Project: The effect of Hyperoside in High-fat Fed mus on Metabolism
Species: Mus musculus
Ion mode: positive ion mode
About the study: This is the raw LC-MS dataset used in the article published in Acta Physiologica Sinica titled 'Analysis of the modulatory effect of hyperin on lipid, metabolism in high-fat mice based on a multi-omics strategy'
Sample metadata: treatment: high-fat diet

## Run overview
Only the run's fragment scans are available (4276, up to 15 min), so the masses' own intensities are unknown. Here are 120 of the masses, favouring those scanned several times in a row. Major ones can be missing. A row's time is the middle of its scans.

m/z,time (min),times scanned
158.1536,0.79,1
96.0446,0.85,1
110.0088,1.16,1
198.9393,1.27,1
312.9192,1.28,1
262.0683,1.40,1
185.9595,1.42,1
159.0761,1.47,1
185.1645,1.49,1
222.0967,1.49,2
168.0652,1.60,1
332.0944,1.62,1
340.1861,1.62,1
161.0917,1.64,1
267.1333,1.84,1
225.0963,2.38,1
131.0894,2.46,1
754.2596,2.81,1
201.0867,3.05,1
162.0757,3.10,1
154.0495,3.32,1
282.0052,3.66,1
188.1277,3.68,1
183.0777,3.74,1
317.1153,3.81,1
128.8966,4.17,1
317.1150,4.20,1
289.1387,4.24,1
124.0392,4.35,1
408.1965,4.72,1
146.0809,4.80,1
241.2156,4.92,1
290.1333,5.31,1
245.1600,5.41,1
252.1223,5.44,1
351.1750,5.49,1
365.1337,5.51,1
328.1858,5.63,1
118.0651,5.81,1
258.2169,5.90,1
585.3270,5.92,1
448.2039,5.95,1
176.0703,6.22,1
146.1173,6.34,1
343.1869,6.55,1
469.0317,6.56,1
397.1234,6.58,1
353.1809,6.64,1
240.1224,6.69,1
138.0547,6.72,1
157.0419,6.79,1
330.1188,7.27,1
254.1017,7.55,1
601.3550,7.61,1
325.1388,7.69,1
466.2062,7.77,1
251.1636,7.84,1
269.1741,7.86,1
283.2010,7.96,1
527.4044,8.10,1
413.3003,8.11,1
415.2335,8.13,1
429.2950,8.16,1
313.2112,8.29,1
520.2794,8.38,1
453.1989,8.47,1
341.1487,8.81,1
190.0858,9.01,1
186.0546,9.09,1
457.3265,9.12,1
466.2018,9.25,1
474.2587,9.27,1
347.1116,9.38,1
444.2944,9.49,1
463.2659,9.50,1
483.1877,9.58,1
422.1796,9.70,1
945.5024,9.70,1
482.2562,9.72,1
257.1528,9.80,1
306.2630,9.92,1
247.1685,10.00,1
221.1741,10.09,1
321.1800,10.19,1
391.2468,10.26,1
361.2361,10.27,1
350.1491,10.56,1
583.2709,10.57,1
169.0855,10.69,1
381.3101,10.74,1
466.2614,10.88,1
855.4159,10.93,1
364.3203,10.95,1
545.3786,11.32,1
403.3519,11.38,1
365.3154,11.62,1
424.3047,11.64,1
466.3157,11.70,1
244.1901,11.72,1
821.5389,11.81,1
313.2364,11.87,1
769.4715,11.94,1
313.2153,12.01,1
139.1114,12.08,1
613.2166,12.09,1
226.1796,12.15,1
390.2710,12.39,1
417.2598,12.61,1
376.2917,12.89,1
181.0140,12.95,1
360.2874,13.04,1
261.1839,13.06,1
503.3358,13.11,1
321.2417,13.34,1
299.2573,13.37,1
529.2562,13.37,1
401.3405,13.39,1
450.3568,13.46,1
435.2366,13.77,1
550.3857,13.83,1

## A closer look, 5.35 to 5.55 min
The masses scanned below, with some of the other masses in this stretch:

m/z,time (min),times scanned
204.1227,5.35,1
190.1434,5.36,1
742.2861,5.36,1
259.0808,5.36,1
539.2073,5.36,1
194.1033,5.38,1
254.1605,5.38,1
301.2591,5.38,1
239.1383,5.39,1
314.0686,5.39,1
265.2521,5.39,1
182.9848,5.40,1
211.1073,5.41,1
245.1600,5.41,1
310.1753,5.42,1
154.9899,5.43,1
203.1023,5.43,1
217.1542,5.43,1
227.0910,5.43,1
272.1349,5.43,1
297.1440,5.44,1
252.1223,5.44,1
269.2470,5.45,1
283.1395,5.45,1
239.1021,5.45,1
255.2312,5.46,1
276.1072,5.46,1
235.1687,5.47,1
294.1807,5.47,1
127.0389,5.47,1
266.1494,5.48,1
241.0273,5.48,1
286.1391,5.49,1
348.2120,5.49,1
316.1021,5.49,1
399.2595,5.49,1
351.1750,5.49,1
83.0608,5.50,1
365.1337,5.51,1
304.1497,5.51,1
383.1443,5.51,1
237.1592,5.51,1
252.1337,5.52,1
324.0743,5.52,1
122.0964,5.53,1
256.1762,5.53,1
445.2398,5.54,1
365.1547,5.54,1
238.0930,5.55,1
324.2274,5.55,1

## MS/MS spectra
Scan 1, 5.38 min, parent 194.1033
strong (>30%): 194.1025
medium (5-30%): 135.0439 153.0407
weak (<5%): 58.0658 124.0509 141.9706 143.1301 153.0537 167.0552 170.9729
Tentative composition C8H12N5O+. This spectrum alone may not be enough to confirm it.

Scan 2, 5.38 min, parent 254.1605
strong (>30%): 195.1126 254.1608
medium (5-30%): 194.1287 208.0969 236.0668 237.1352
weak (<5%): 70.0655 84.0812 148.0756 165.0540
Fragment formulas: 237.1352 C11H17N4O2+, 195.1126 C10H15N2O2+, 194.1287 C10H16N3O+. Tentatively Verpacamide A, NC(N)=NCCCC1NC(=O)C2CCCN2C1=O or a related isomer (C11H19N5O2, [M+H]+). (p = 0.56)

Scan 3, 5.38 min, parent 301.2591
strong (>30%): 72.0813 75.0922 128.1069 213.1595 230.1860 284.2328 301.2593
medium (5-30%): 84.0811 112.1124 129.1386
Assigned ions: 284.2328 C15H30N3O2+, 213.1595 C11H21N2O2+, 72.0813 C4H10N+. Ion C15H33N4O2+, likely [M+H]+ of C15H32N4O2; structure open. (p = 0.97)

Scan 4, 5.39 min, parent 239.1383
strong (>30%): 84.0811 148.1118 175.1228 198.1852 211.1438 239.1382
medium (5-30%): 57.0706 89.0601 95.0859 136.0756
Losses from the precursor: CO to 211.1438, CH2O2 + H2O to 175.1228. Peaks explained: 211.1438 C11H19N2O2+, 175.1228 C11H15N2+, 148.1118 C10H14N+, 136.0756 C8H10NO+, 84.0811 C5H10N+, 57.0706 C4H9+. Tentative composition C12H19N2O3+. (p = 0.66).
Possible structures for C12H18N2O3 [M+H]+ (probability): Nealbarbital, C=CCC1(CC(C)(C)C)C(=O)NC(=O)NC1=O (0.46); something else (0.54)

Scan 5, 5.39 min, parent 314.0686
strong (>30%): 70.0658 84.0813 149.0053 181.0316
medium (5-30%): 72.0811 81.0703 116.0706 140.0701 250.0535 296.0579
Losses from the precursor: CH2O2 + H2O to 250.0535. Assigned product ions: 181.0316 C9H9O2S+, 149.0053 C8H5OS+, 84.0813 C5H10N+, 70.0658 C4H8N+. Tentative composition C13H16NO6S+. (p = 0.66)

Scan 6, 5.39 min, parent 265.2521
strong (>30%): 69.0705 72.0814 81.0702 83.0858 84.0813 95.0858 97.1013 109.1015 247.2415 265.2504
Losses from the precursor: H2O to 247.2415. Low-mass fragments fit 109.1015 C8H13+, 97.1013 C7H13+, 95.0858 C7H11+, 83.0858 C6H11+, 81.0702 C6H9+. No confident formula. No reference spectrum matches.

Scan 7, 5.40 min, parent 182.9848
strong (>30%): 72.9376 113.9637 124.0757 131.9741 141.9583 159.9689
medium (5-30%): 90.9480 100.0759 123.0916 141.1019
Reads as inorganic or metal-containing ion. (p = 0.80)

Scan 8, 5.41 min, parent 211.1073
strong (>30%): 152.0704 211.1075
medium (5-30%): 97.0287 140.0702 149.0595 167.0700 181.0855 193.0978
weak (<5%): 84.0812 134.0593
Fragments: 167.0700 C9H11O3+, 152.0704 C8H10NO2+, 149.0595 C9H9O2+, 140.0702 C7H10NO2+. Ion C10H15N2O3+, likely [M+H]+ of C10H14N2O3; structure open. (p = 0.82)

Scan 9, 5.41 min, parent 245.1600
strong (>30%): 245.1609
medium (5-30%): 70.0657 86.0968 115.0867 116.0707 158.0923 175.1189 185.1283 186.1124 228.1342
Fragment formulas: 186.1124 C9H16NO3+, 158.0923 C6H12N3O2+. Ion C10H21N4O3+, likely [M+H]+ of C10H20N4O3; structure open. (p = 0.94). Class: Carboxylic acids and derivatives.
Possible structures for C10H20N4O3 [M+H]+ (probability): C4:0 N-Acyl Arginine, CCCC(=O)NC(CCCNC(=N)N)C(=O)O (in silico) (0.11); something else (0.89)

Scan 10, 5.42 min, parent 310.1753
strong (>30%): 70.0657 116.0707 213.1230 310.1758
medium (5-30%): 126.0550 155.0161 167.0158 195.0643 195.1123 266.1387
Assigned ions: 266.1387 C14H20NO4+, 213.1230 C10H17N2O3+, 195.0643 C10H11O4+, 126.0550 C6H8NO2+, 116.0707 C5H10NO2+, 70.0657 C4H8N+. Likely Pro-Pro-Pro, O=C(O)C1CCCN1C(=O)C1CCCN1C(=O)C1CCCN1 or a close isomer (C15H23N3O4, [M+H]+). (p = 0.73)

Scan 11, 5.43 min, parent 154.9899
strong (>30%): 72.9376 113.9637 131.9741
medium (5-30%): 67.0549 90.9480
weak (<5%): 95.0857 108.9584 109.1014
Reads as inorganic or metal-containing ion. (p = 0.80)

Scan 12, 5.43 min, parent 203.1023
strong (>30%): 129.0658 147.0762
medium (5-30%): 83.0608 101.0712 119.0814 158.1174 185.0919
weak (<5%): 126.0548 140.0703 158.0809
Ion C8H15N2O4+, likely [M+H]+ of C8H14N2O4; structure open. (p = 0.82)

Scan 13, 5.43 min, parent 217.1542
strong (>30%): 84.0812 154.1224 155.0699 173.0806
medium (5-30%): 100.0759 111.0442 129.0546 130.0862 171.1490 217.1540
Losses from the precursor: CH2O2 to 171.1490. Fragments: 154.1224 C9H16NO+, 84.0812 C5H10N+. Ion C10H21N2O3+, likely [M+H]+ of C10H20N2O3; structure open. (p = 0.89)

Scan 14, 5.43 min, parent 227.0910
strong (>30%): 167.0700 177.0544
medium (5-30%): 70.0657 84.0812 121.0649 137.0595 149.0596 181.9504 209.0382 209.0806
Assigned ions: 177.0544 C10H9O3+, 167.0700 C9H11O3+. Ion C11H15O5+, likely [M+H]+ of C11H14O5; structure open. (p = 0.96)

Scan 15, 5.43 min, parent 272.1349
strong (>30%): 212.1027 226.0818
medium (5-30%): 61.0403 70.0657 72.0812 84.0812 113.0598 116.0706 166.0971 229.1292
Losses from the precursor: HNCO to 229.1292. Fragments: 229.1292 C9H17N4O3+, 226.0818 C9H12N3O4+, 212.1027 C9H14N3O3+, 166.0971 C8H12N3O+, 113.0598 C6H9O2+, 72.0812 C4H10N+. Ion C10H18N5O4+, likely [M+H]+ of C10H17N5O4; structure open. (p = 0.83)

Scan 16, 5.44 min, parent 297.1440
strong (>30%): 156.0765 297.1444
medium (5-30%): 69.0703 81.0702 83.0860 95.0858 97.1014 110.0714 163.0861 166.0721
Tentative composition C14H21N2O5+. This spectrum alone may not be enough to confirm it. (p = 0.78)

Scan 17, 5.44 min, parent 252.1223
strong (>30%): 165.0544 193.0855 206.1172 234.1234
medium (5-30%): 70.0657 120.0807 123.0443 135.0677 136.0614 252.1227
Assigned product ions: 206.1172 C12H16NO2+, 193.0855 C11H13O3+. Ion C13H18NO4+, likely [M+H]+ of C13H17NO4; structure open. (p = 0.96)

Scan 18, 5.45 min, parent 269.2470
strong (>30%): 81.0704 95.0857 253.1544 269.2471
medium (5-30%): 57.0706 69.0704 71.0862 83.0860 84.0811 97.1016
Low-mass fragments fit 97.1016 C7H13+, 95.0857 C7H11+. No confident formula. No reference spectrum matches.

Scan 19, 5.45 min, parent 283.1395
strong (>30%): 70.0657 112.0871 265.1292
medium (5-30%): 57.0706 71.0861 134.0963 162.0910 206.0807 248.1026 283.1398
Losses from the precursor: H2O to 265.1292, H2O + NH3 to 248.1026. Assigned ions: 265.1292 C12H17N4O3+, 206.0807 C11H12NO3+, 162.0910 C10H12NO+, 112.0871 C5H10N3+, 70.0657 C4H8N+, 57.0706 C4H9+. Ion C12H19N4O4+, likely [M+H]+ of C12H18N4O4; structure open. (p = 0.89).
Possible structures for C12H18N4O4 [M+H]+ (probability): N=C(N)NCCCC(C(=O)O)n1c(C=O)ccc1CO (in silico) (0.13); NC(N)=NCCCC(N=Cc1ccc(CO)o1)C(=O)O (0.09); something else (0.78)

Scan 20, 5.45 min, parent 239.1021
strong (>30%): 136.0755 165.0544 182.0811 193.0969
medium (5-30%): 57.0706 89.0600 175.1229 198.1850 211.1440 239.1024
Assigned product ions: 193.0969 C10H13N2O2+, 182.0811 C9H12NO3+, 165.0544 C9H9O3+, 136.0755 C8H10NO+. C11H14N2O4, [M+H]+: Gly-Tyr or an isomer (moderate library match). NCC(O)=NC(Cc1ccc(O)cc1)C(=O)O

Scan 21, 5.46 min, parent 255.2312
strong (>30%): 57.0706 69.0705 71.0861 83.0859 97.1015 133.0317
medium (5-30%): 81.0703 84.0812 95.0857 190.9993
Low-mass fragments fit 97.1015 C7H13+, 95.0857 C7H11+, 83.0859 C6H11+, 81.0703 C6H9+. No confident formula. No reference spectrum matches.

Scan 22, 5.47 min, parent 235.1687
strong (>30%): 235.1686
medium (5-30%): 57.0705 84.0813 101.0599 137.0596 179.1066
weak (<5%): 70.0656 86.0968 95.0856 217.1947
Losses from the precursor: C4H8 to 179.1066. Low-mass fragments fit 101.0599 C5H9O2+, 95.0856 C7H11+, 86.0968 C5H12N+, 70.0656 C4H8N+. Commonly read as 86.0968 (leucine or isoleucine immonium), 70.0656 (proline immonium), though other structures fit. No confident formula. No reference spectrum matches.

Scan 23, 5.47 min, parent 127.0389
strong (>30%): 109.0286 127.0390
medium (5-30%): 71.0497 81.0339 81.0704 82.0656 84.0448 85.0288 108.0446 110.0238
Losses from the precursor: H2O to 109.0286, C2H2O to 85.0288, CH2O2 to 81.0339. Low-mass fragments fit 109.0286 C6H5O2+, 85.0288 C4H5O2+, 81.0339 C5H5O+. No confident formula. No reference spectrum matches.

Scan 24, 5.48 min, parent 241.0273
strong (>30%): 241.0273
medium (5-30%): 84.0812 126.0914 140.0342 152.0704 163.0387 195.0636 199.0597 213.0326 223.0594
Losses from the precursor: CO to 213.0326. Low-mass fragments fit 140.0342 C6H6NO3+. No confident formula. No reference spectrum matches.

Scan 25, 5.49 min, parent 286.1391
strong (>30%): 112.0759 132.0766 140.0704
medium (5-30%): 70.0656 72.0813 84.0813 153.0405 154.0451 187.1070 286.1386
Assigned ions: 140.0704 C7H10NO2+, 132.0766 C4H10N3O2+, 112.0759 C6H10NO+. Ion C12H20N3O5+, likely [M+H]+ of C12H19N3O5; structure open. (p = 0.94). Class: Carboxylic acids and derivatives.
Possible structures for C12H19N3O5 [M+H]+ (probability): CC(=O)N1CCCC1C(=O)NC(CCC(N)=O)C(=O)O (in silico) (0.15); something else (0.85)

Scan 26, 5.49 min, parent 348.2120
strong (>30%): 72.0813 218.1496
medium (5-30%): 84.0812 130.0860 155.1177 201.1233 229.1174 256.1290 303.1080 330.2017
Assigned product ions: 330.2017 C15H28N3O5+, 218.1496 C9H20N3O3+, 201.1233 C9H17N2O3+, 155.1177 C8H15N2O+, 84.0812 C5H10N+, 72.0813 C4H10N+. Ion C15H30N3O6+, likely [M+H]+ of C15H29N3O6; structure open. (p = 0.94).
Possible structures for C15H29N3O6 [M+H]+ (probability): CC(C)(CO)C(O)C(=O)NCCC(=O)NC(CCCCN)C(=O)O (in silico) (0.14); CC(C)C(NC(=O)C(N)C(C)C(C)O)C(=O)NC(C(=O)O)C(C)O (in silico) (0.03); something else (0.83)

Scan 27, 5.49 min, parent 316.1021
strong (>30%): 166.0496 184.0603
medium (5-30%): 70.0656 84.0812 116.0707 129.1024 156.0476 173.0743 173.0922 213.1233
Losses from the precursor: C5H8O4 to 184.0603. Fragment formulas: 184.0603 C8H10NO4+, 166.0496 C8H8NO3+, 116.0707 C5H10NO2+, 84.0812 C5H10N+, 70.0656 C4H8N+. Tentative composition C13H18NO8+. (p = 0.80)

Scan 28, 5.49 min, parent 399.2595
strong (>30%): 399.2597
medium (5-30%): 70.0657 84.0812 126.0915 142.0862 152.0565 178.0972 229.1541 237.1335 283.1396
Low-mass fragments fit 142.0862 C7H12NO2+, 126.0915 C7H12NO+, 84.0812 C5H10N+. Commonly read as 84.0812 (lysine or pipecolate immonium), though other structures fit. Ranked ion formulas (unconfirmed): C19H35N4O5+ 0.35. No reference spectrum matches.

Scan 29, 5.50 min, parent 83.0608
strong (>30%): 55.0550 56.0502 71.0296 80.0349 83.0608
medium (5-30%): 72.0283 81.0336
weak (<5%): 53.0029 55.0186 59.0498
Losses from the precursor: HCN to 56.0502. No confident formula. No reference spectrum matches.

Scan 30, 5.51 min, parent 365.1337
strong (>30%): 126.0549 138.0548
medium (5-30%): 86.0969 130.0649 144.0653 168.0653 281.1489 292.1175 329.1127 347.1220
Tentative composition C17H21N2O7+. (p = 0.83)

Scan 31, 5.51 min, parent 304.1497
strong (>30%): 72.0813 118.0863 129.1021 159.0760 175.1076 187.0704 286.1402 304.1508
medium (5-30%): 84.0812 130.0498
Assigned ions: 175.1076 C7H15N2O3+, 129.1021 C6H13N2O+, 118.0863 C5H12NO2+. Ion C12H22N3O6+, likely [M+H]+ of C12H21N3O6; structure open. (p = 0.96). Class: Carboxylic acids and derivatives.
Possible structures for C12H21N3O6 [M+H]+ (probability): CC(C)C(NC(=O)CNC(=O)CCC(N)C(=O)O)C(=O)O (in silico) (0.18); Glu-Gly-Val, CC(C)C(NC(=O)CNC(=O)C(N)CCC(=O)O)C(=O)O (0.05); something else (0.77)

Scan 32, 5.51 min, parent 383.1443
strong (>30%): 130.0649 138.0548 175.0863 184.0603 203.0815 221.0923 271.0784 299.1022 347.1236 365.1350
Assigned ions: 299.1022 C16H15N2O4+, 184.0603 C8H10NO4+, 175.0863 C10H11N2O+. Ion C17H23N2O8+, likely [M+H]+ of C17H22N2O8; structure open. (p = 0.93)

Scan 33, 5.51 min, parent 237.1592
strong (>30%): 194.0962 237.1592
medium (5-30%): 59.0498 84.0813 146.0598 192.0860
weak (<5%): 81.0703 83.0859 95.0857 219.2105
Low-mass fragments fit 95.0857 C7H11+, 83.0859 C6H11+, 81.0703 C6H9+. No confident formula. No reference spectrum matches.

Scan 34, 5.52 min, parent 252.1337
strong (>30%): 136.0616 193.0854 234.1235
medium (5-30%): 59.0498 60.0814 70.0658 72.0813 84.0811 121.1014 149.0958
Losses from the precursor: H2O to 234.1235. Peaks explained: 234.1235 C12H16N3O2+, 193.0854 C11H13O3+, 149.0958 C10H13O+, 84.0811 C5H10N+, 70.0658 C4H8N+, 59.0498 C3H7O+. Tentative composition C12H18N3O3+. (p = 0.57)

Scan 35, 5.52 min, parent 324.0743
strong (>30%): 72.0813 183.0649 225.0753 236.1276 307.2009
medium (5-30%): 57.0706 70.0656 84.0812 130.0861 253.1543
Tentative composition C11H18NO8S+. This spectrum alone may not be enough to confirm it. (p = 0.67)

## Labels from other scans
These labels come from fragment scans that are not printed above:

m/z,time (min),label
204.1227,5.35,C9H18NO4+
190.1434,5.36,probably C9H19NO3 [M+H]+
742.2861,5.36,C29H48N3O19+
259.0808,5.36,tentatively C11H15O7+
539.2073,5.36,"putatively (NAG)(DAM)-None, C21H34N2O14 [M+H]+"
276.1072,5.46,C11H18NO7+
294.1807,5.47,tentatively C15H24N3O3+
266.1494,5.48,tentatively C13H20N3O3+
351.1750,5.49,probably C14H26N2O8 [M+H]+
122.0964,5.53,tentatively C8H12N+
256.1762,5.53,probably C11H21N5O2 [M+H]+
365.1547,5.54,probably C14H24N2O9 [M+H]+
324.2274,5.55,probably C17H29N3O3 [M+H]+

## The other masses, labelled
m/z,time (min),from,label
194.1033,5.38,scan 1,tentatively C8H12N5O+
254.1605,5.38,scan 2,"tentatively Verpacamide A or an isomer, C11H19N5O2 [M+H]+"
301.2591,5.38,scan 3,probably C15H32N4O2 [M+H]+
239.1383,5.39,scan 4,tentatively C12H19N2O3+
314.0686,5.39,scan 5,tentatively C13H16NO6S+
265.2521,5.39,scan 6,unknown
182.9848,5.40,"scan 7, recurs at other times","probably an inorganic or metal-containing ion (perhaps background, or a peak's tail)"
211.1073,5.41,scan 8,probably C10H14N2O3 [M+H]+
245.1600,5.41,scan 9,probably C10H20N4O3 [M+H]+
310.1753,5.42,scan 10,"likely Pro-Pro-Pro or an isomer, C15H23N3O4 [M+H]+"
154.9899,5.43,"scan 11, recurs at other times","probably an inorganic or metal-containing ion (perhaps background, or a peak's tail)"
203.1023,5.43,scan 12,probably C8H14N2O4 [M+H]+
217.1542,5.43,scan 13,probably C10H20N2O3 [M+H]+
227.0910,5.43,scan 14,probably C11H14O5 [M+H]+
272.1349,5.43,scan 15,probably C10H17N5O4 [M+H]+
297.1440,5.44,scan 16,tentatively C14H21N2O5+
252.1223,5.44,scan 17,probably C13H17NO4 [M+H]+
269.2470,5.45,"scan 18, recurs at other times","unknown (perhaps background, or a peak's tail)"
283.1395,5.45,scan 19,probably C12H18N4O4 [M+H]+
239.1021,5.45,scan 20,"tentatively Gly-Tyr or an isomer, C11H14N2O4 [M+H]+"
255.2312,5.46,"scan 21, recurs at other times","unknown (perhaps background, or a peak's tail)"
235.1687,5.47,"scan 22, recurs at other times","unknown (perhaps background, or a peak's tail)"
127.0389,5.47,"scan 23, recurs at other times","unknown (perhaps background, or a peak's tail)"
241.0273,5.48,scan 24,unknown
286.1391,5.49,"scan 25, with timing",probably [M+H-H2O]+ of the molecule that gives 304.1497 (C12H21N3O6)
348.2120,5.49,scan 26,probably C15H29N3O6 [M+H]+
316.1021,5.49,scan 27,tentatively C13H18NO8+
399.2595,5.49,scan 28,unknown
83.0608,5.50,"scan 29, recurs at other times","unknown (perhaps background, or a peak's tail)"
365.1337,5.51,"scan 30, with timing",probably [M+H-H2O]+ of the molecule that gives 383.1443 (C17H22N2O8)
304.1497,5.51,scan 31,probably C12H21N3O6 [M+H]+
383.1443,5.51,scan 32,probably C17H22N2O8 [M+H]+
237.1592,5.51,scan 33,unknown
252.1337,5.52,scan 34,tentatively C12H18N3O3+
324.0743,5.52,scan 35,tentatively C11H18NO8S+
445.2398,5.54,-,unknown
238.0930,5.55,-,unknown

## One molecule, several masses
- At 5.51 min, 2 masses probably come from one molecule, C12H21N3O6: 304.1497 [M+H]+ and 286.1391 [M+H-H2O]+.
- At 5.51 min, 2 masses probably come from one molecule, C17H22N2O8: 383.1443 [M+H]+ and 365.1337 [M+H-H2O]+.